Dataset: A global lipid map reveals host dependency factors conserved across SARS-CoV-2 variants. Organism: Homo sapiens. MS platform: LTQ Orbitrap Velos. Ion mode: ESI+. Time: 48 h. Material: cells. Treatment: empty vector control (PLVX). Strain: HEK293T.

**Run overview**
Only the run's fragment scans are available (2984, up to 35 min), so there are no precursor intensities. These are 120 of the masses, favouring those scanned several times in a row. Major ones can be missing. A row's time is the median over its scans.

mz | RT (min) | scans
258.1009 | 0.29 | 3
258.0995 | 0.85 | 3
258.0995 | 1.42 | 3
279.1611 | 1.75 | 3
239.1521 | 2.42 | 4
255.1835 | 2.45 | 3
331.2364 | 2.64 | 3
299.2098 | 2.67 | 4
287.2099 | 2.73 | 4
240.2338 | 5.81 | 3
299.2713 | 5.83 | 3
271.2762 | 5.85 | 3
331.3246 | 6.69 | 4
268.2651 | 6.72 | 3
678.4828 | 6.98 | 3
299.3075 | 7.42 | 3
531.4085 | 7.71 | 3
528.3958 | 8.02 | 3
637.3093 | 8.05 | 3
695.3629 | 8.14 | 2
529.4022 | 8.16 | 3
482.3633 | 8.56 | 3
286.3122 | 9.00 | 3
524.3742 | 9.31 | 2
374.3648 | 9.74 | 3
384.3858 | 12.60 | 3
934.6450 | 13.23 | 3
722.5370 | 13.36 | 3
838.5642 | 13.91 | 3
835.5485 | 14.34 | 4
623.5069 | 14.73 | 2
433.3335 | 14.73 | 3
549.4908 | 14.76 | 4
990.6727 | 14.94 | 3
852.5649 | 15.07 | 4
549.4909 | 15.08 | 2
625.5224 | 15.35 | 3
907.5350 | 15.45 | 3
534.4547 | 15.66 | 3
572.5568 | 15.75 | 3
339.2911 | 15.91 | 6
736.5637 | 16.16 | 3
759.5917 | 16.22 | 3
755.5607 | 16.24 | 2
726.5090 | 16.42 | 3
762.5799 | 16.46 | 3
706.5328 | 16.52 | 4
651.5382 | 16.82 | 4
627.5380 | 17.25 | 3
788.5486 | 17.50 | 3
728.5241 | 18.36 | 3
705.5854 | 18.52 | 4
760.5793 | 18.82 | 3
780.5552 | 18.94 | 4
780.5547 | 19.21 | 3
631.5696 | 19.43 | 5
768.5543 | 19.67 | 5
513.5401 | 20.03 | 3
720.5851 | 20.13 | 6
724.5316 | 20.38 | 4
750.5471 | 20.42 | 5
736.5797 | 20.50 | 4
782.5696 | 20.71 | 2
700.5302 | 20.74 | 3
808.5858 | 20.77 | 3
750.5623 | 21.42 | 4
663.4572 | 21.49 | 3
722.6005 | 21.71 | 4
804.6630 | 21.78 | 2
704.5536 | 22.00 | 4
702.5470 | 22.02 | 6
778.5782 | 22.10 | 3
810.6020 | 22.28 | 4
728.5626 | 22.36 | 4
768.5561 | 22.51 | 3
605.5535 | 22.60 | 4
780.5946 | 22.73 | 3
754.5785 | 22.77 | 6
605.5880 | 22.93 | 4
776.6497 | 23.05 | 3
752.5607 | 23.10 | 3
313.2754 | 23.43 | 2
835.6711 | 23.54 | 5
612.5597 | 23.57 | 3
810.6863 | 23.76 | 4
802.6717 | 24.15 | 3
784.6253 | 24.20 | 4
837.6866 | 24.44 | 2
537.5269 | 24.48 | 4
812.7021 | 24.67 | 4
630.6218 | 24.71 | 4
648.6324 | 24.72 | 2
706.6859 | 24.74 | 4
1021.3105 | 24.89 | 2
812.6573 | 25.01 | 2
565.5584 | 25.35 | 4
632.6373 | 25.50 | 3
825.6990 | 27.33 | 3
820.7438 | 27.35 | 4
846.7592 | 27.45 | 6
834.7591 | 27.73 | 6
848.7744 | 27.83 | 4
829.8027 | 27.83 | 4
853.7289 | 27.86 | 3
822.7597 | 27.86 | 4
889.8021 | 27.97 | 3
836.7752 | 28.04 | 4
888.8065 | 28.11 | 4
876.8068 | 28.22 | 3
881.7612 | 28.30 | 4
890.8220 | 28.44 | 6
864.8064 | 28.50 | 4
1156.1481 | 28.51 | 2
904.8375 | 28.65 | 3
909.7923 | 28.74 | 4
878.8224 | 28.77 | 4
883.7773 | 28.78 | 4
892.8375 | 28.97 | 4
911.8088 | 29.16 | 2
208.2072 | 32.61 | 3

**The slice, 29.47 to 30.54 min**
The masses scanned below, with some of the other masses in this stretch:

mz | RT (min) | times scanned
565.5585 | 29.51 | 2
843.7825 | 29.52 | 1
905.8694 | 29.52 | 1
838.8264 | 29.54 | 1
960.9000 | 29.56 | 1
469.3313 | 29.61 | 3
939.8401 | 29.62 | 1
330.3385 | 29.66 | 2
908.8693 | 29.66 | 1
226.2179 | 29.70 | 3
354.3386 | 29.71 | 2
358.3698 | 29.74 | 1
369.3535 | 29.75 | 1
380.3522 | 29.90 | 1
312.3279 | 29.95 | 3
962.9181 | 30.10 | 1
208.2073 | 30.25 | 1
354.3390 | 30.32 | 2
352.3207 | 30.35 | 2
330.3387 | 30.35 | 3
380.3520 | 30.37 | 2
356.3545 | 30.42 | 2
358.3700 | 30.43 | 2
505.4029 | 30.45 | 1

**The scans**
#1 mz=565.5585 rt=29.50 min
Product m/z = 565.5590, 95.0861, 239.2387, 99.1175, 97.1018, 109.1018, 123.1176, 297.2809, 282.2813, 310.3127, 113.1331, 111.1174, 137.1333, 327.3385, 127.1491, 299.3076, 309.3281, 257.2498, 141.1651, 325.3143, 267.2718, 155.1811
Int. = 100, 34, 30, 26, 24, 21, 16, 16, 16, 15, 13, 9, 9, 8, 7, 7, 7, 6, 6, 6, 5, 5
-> Formula candidates: C37H73O3+, score 0.74. The first would be C37H72O3 as [M+H]+. If C37H73O3+: fragment formulas: 297.2809 C19H37O2+, 257.2498 C16H33O2+, 239.2387 C16H31O+, 155.1811 C11H23+, 141.1651 C10H21+, 137.1333 C10H17+, 127.1491 C9H19+, 123.1176 C9H15+, 113.1331 C8H17+, 111.1174 C8H15+, 109.1018 C8H13+, 99.1175 C7H15+, 97.1018 C7H13+, 95.0861 C7H11+.

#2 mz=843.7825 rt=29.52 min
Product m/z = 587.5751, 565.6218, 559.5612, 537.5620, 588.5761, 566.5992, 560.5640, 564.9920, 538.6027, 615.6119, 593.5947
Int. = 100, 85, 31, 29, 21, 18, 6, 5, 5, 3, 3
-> Best ion formula, uncertain: C53H104NaO5+. Another ion of the same compound would help confirm this.

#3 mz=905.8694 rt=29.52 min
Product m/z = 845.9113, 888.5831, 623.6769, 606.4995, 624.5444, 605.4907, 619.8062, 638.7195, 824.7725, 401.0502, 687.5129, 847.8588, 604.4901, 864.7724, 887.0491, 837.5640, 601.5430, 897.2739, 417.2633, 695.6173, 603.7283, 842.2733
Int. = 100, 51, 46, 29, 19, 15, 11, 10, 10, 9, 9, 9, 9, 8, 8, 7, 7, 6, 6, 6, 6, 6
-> Best ion formula, uncertain: C57H113N2O5+. Another ion of the same compound would help confirm this.

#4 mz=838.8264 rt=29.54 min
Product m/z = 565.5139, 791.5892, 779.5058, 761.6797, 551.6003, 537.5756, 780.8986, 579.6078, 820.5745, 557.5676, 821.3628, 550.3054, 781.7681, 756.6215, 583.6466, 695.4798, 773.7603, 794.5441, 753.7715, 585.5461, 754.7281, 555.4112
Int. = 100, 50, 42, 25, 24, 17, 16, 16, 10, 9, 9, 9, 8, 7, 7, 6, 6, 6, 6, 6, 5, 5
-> Best ion formula, uncertain: C53H108NO5+.

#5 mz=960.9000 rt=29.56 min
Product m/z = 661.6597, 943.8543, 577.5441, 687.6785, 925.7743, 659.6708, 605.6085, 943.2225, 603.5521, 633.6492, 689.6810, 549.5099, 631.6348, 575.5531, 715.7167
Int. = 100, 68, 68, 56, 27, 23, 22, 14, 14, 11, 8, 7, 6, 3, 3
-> Composition C61H118NO6+; not identified further. A better scan would help confirm this.

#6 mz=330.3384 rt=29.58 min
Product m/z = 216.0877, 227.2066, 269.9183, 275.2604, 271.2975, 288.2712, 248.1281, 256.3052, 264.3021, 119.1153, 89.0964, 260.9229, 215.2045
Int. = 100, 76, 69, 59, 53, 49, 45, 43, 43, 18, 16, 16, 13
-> Best ion formula, uncertain: C20H44NO2+. Much of the strong signal is not assigned to this ion.

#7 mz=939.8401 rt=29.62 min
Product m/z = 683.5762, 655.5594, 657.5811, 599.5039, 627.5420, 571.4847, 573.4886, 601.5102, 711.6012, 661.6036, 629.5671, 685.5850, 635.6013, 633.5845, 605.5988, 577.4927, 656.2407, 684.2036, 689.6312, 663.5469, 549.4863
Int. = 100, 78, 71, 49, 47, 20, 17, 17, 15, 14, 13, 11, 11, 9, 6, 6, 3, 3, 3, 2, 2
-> Best ion formula, uncertain: C59H112NaO6+. A better scan would help confirm this.

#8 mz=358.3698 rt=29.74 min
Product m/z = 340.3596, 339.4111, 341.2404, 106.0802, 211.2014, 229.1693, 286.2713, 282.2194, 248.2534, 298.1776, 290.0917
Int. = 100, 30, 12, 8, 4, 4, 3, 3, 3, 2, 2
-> Composition C22H48NO2+; not identified further.
Assigned peaks:
  340.3596: C22H46NO+

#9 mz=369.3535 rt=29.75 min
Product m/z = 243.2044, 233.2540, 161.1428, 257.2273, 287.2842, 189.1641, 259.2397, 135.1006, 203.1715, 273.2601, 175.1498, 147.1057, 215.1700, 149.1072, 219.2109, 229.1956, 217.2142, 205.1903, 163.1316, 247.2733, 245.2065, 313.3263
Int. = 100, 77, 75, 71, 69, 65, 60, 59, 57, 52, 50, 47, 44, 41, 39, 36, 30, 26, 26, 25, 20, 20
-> Composition C27H45+; not identified further. A better scan would help confirm this. Much of the strong signal is not assigned to this ion.

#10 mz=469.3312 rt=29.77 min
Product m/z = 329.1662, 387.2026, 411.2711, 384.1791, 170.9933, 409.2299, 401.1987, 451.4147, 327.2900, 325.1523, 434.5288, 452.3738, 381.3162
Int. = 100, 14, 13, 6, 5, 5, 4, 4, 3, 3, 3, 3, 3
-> Best ion formula, uncertain: C28H46NaO4+. A better scan would help confirm this. Much of the strong signal is not assigned to this ion.

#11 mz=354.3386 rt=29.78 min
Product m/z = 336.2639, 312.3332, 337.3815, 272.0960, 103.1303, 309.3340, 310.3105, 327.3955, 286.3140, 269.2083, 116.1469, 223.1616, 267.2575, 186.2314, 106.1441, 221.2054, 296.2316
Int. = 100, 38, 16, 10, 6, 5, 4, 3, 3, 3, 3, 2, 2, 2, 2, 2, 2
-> Best ion formula, uncertain: C22H44NO2+. Much of the strong signal is not assigned to this ion.

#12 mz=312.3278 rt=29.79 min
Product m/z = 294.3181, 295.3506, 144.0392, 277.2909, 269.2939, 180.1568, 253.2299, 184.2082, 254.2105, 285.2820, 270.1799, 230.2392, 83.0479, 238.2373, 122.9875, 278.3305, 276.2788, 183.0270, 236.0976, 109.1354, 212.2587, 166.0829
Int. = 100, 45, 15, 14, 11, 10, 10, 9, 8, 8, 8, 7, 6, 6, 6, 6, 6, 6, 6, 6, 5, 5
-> Likely formula C20H41NO ([M+H]+, ion C20H42NO+).
Assigned peaks:
  294.3181: C20H40N+
  277.2909: C20H37+

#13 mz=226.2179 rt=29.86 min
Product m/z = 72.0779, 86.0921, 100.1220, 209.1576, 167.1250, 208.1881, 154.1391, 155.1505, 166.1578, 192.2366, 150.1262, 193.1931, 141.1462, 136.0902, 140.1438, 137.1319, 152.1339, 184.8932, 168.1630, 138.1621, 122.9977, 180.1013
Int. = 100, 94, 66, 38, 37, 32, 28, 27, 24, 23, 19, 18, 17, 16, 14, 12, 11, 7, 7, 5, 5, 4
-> Best ion formula, uncertain: C14H28NO+. A better scan would help confirm this. Much of the strong signal is not assigned to this ion.

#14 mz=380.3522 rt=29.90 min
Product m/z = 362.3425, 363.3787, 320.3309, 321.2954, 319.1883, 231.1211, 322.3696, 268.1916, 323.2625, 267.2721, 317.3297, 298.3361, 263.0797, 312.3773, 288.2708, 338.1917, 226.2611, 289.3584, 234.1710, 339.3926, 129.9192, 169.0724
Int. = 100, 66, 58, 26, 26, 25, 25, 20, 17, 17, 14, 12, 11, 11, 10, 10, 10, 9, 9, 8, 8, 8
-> Best ion formula, uncertain: C22H47NNaO2+. Another ion of the same compound would help confirm this. Much of the strong signal is not assigned to this ion.

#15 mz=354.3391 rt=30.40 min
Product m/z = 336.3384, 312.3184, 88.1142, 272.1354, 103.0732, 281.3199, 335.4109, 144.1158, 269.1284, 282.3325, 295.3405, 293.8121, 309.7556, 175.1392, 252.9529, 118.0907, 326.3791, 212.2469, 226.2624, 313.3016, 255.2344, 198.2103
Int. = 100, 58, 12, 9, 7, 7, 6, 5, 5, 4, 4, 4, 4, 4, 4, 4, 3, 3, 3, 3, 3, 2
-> Best ion formula, uncertain: C22H44NO2+. A better scan would help confirm this. Much of the strong signal is not assigned to this ion.

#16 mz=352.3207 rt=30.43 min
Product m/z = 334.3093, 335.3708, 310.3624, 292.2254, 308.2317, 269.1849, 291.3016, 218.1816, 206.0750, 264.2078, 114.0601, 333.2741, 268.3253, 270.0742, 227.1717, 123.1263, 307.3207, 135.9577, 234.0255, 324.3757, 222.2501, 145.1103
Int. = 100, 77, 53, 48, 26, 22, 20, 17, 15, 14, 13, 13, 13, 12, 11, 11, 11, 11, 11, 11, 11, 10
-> Best ion formula, uncertain: C20H43NNaO2+. Another ion of the same compound would help confirm this. Much of the strong signal is not assigned to this ion.

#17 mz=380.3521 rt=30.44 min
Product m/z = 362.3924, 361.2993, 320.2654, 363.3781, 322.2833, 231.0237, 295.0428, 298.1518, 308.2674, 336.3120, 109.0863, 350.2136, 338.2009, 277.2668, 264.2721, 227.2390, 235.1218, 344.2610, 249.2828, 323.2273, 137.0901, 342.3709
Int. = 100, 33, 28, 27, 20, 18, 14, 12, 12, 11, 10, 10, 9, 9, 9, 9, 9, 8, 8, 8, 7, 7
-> Best ion formula, uncertain: C22H47NNaO2+. Another ion of the same compound would help confirm this.

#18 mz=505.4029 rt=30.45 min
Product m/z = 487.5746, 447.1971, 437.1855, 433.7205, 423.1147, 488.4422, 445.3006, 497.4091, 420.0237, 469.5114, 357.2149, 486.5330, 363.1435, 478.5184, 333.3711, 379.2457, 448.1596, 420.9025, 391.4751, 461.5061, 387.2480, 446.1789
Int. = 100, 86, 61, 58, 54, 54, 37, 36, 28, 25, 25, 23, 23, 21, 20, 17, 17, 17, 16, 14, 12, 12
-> Best ion formula, uncertain: C30H53N2O4+. A better scan would help confirm this. Much of the strong signal is not assigned to this ion.

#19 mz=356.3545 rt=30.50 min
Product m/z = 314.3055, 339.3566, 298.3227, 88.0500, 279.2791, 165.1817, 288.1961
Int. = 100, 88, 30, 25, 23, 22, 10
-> Best ion formula, uncertain: C22H46NO2+.

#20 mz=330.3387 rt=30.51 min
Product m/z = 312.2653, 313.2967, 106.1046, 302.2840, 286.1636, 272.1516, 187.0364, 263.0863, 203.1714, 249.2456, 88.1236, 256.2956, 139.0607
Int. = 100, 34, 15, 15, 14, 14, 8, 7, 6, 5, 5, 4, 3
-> Best ion formula, uncertain: C20H44NO2+. Much of the strong signal is not assigned to this ion.

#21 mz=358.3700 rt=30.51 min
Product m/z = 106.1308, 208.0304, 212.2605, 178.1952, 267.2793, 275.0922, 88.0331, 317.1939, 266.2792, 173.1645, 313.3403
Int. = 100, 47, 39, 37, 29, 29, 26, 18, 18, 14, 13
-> Best ion formula, uncertain: C22H48NO2+.

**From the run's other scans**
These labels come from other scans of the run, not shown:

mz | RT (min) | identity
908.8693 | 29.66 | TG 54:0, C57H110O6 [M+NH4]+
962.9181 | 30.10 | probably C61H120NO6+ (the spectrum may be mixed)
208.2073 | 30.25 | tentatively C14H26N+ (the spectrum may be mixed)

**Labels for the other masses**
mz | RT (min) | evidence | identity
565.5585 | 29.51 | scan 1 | unlabelled
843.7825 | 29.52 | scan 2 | tentatively C53H104NaO5+
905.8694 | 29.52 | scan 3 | tentatively C57H113N2O5+
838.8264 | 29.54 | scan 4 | tentatively C53H108NO5+
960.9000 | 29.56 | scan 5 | probably C61H118NO6+
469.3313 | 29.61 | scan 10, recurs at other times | tentatively C28H46NaO4+ (the spectrum may be mixed) (perhaps background, or a peak's tail)
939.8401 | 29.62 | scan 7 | tentatively C59H112NaO6+
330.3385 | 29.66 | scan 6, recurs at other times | tentatively C20H44NO2+ (the spectrum may be mixed) (perhaps background, or a peak's tail)
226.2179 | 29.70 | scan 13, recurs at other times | tentatively C14H28NO+ (the spectrum may be mixed) (perhaps background, or a peak's tail)
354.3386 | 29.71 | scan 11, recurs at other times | tentatively C22H44NO2+ (the spectrum may be mixed) (perhaps background, or a peak's tail)
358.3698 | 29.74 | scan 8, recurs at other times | C22H48NO2+ (perhaps background, or a peak's tail)
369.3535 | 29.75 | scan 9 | probably C27H45+ (the spectrum may be mixed)
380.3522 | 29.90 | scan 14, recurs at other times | tentatively C22H47NNaO2+ (the spectrum may be mixed) (perhaps background, or a peak's tail)
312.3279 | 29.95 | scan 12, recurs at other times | probably C20H41NO [M+H]+ (perhaps background, or a peak's tail)
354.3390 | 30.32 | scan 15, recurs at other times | tentatively C22H44NO2+ (the spectrum may be mixed) (perhaps background, or a peak's tail)
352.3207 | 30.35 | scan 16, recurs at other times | tentatively C20H43NNaO2+ (the spectrum may be mixed) (perhaps background, or a peak's tail)
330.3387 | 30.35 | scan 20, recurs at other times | tentatively C20H44NO2+ (the spectrum may be mixed) (perhaps background, or a peak's tail)
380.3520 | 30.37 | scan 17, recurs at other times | tentatively C22H47NNaO2+ (perhaps background, or a peak's tail)
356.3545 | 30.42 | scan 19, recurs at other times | tentatively C22H46NO2+ (perhaps background, or a peak's tail)
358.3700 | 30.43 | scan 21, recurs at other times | tentatively C22H48NO2+ (perhaps background, or a peak's tail)
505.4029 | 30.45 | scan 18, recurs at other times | tentatively C30H53N2O4+ (the spectrum may be mixed) (perhaps background, or a peak's tail)